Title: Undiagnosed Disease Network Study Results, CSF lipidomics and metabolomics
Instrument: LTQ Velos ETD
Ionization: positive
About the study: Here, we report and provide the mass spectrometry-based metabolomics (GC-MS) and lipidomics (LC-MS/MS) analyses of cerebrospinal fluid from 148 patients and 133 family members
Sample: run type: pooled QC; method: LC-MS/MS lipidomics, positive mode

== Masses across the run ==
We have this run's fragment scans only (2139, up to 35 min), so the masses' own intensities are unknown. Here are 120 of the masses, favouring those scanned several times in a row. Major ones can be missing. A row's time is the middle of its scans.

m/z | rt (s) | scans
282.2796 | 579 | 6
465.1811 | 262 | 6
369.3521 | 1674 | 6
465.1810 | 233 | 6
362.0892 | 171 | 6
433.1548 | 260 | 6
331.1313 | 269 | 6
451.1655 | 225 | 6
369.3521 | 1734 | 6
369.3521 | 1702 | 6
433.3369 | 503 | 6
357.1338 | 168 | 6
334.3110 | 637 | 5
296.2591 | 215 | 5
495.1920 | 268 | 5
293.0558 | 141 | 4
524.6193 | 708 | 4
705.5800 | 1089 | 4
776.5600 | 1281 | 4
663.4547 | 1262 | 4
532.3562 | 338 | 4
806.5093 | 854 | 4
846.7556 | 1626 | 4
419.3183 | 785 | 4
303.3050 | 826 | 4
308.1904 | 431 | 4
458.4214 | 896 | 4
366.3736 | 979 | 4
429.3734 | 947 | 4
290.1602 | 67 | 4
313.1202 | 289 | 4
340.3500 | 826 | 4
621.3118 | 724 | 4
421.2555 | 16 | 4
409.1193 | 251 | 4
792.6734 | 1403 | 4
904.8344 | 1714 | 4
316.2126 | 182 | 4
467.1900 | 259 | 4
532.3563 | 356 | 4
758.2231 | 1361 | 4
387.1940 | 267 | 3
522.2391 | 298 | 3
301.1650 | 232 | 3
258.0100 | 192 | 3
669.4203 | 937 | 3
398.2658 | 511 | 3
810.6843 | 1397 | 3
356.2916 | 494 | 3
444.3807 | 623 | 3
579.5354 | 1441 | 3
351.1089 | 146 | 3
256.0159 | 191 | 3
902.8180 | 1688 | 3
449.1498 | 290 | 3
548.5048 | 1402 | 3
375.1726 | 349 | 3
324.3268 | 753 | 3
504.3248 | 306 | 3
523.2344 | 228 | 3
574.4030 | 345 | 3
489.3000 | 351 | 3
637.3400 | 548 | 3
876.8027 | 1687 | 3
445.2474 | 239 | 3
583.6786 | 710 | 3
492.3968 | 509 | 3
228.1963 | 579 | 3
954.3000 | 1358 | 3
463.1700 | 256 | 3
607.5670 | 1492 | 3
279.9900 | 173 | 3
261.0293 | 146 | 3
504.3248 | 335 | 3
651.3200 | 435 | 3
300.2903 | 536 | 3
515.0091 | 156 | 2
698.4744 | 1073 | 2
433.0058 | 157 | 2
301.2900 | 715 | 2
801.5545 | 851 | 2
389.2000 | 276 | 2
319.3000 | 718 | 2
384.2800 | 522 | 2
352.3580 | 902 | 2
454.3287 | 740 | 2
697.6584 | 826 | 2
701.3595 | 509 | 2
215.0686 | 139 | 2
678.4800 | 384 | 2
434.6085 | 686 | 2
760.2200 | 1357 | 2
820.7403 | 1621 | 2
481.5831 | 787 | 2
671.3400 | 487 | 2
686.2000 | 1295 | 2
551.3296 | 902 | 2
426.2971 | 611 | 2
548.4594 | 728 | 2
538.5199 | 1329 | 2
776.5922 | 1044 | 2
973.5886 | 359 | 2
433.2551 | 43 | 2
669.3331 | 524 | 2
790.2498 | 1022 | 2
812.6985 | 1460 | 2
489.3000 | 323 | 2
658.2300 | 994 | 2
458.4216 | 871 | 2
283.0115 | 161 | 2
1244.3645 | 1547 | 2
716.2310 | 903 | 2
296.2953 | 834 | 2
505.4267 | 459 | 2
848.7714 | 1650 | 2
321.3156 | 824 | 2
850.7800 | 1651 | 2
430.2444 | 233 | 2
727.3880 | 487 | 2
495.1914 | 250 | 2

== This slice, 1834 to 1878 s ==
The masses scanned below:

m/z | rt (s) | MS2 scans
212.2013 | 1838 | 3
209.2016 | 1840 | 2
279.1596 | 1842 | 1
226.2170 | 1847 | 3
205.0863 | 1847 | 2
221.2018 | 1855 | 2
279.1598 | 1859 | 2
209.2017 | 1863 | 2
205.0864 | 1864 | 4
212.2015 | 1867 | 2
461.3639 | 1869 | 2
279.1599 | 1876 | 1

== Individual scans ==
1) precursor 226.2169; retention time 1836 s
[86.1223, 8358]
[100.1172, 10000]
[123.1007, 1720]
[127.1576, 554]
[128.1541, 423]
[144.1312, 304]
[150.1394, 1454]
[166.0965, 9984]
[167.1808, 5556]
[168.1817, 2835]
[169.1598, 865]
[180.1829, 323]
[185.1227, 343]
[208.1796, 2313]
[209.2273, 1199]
Ion formula probably C14H28NO+. This scan alone may not settle the call. Some main peaks are unassigned, so the spectrum may be mixed.

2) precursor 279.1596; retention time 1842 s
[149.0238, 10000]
Likely formula C16H22O4 ([M+H]+, ion C16H23O4+). (p = 0.77). Likely class: Benzene and substituted derivatives.
Chance of each structure for C16H22O4 [M+H]+:
- Dibutyl phthalate, CCCCOC(=O)c1ccccc1C(=O)OCCCC, p=27%
- Diisobutyl phthalate, CC(C)COC(=O)c1ccccc1C(=O)OCC(C)C, p=8%
- Octyl hydrogen phthalate, CCCCCCCCOC(=O)c1ccccc1C(=O)O, p=6%
- something else, p=59%
Fragment ions:
- 149.0238 C8H5O3+ loss of C8H18O

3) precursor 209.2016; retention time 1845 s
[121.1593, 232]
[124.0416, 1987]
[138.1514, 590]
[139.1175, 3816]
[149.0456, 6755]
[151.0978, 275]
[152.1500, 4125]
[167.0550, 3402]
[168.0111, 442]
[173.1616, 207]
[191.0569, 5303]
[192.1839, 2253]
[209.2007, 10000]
Reads as siloxane background ion. This scan alone may not settle the call. (p = 0.93)

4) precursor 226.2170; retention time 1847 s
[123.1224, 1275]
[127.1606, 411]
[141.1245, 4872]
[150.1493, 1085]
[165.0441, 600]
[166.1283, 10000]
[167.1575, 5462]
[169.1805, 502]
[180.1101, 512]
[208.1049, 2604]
Ion formula probably C14H28NO+. This scan alone may not settle the call. Some main peaks are unassigned, so the spectrum may be mixed.

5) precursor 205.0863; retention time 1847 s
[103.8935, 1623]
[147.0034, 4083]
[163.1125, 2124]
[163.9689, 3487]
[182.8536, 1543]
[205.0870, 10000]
Ion formula probably C12H13O3+.

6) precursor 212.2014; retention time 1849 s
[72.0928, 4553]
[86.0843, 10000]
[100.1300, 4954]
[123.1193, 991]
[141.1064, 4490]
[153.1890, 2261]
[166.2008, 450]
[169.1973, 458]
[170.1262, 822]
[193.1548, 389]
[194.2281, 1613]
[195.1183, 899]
Ion formula probably C13H26NO+. This scan alone may not settle the call. Some main peaks are unassigned, so the spectrum may be mixed.

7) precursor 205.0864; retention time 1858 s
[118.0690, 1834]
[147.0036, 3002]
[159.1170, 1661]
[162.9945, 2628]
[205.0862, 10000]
Ion formula probably C12H13O3+. This scan alone may not settle the call.

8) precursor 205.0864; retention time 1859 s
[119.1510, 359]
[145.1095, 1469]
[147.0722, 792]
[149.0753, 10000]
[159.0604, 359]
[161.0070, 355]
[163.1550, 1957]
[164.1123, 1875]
Ion formula probably C12H13O3+. This scan alone may not settle the call. Some main peaks are unassigned, so the spectrum may be mixed.

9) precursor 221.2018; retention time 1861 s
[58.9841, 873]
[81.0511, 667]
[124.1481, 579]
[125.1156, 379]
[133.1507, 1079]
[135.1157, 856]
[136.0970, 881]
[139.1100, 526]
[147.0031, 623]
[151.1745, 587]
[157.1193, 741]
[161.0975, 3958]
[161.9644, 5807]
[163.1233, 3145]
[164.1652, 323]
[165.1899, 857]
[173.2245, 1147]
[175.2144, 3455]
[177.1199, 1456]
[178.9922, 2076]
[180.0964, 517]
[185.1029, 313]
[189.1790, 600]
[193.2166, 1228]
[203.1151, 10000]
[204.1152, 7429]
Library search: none. No formula scored well. Fragments with one fitting formula: 163.1233 C10H15N2+.

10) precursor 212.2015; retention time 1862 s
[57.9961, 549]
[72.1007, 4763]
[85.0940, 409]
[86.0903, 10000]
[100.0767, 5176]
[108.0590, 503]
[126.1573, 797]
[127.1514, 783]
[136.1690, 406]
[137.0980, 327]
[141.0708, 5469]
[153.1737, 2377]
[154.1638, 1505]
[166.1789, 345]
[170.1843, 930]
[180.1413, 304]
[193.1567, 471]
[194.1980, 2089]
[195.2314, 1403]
Ion formula probably C13H26NO+. This scan alone may not settle the call. Some main peaks are unassigned, so the spectrum may be mixed.

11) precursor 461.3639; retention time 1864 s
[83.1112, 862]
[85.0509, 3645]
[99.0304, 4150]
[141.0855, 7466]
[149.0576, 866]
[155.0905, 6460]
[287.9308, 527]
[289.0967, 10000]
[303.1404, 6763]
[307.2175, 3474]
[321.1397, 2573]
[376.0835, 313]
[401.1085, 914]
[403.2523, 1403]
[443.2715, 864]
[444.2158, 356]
Ion formula probably C29H49O4+. This ion alone may not settle the call. Some main peaks are unassigned, so the spectrum may be mixed.

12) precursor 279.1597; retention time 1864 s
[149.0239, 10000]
Likely formula C16H22O4 ([M+H]+, ion C16H23O4+). (p = 0.77).
Chance of each structure for C16H22O4 [M+H]+:
- Dibutyl phthalate, CCCCOC(=O)c1ccccc1C(=O)OCCCC, p=27%
- Diisobutyl phthalate, CC(C)COC(=O)c1ccccc1C(=O)OCC(C)C, p=7%
- Octyl hydrogen phthalate, CCCCCCCCOC(=O)c1ccccc1C(=O)O, p=7%
- something else, p=59%
Fragment ions:
- 149.0239 C8H5O3+ loss of C8H18O

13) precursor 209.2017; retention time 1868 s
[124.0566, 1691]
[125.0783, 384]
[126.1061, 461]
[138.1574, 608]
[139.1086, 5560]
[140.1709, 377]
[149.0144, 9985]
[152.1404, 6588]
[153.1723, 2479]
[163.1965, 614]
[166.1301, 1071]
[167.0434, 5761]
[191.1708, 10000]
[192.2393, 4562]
Reads as siloxane background ion. This scan alone may not settle the call. (p = 0.93)

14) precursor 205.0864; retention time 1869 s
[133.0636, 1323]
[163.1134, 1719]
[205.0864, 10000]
Ion formula probably C12H13O3+. This scan alone may not settle the call.

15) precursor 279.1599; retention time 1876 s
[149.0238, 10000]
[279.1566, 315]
Likely formula C16H22O4 ([M+H]+, ion C16H23O4+). (p = 0.86). Likely class: Benzene and substituted derivatives.
Chance of each structure for C16H22O4 [M+H]+:
- Dibutyl phthalate, CCCCOC(=O)c1ccccc1C(=O)OCCCC, p=29%
- Octyl hydrogen phthalate, CCCCCCCCOC(=O)c1ccccc1C(=O)O, p=5%
- Diisobutyl phthalate, CC(C)COC(=O)c1ccccc1C(=O)OCC(C)C, p=4%
- something else, p=62%
Fragment ions:
- 149.0238 C8H5O3+ loss of C8H18O
- 279.1566 C16H23O4+ (precursor)

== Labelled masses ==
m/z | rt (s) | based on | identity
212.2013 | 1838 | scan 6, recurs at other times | tentatively C13H26NO+ (the spectrum may be mixed) (perhaps background, or a peak's tail)
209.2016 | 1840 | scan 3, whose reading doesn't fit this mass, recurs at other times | unlabelled (perhaps background, or a peak's tail)
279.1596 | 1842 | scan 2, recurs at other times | probably C16H22O4 [M+H]+ (perhaps background, or a peak's tail)
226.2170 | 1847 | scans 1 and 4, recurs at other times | tentatively C14H28NO+ (the spectrum may be mixed) (perhaps background, or a peak's tail)
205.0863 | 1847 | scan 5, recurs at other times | tentatively C12H13O3+ (perhaps background, or a peak's tail)
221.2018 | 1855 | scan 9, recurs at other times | unlabelled (perhaps background, or a peak's tail)
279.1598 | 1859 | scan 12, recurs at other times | probably C16H22O4 [M+H]+ (perhaps background, or a peak's tail)
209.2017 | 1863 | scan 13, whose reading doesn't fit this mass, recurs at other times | unlabelled (perhaps background, or a peak's tail)
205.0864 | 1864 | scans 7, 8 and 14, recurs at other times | tentatively C12H13O3+ (perhaps background, or a peak's tail)
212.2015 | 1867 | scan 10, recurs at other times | tentatively C13H26NO+ (the spectrum may be mixed) (perhaps background, or a peak's tail)
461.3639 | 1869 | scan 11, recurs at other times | tentatively C29H49O4+ (the spectrum may be mixed) (perhaps background, or a peak's tail)
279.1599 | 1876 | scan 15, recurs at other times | probably C16H22O4 [M+H]+ (perhaps background, or a peak's tail)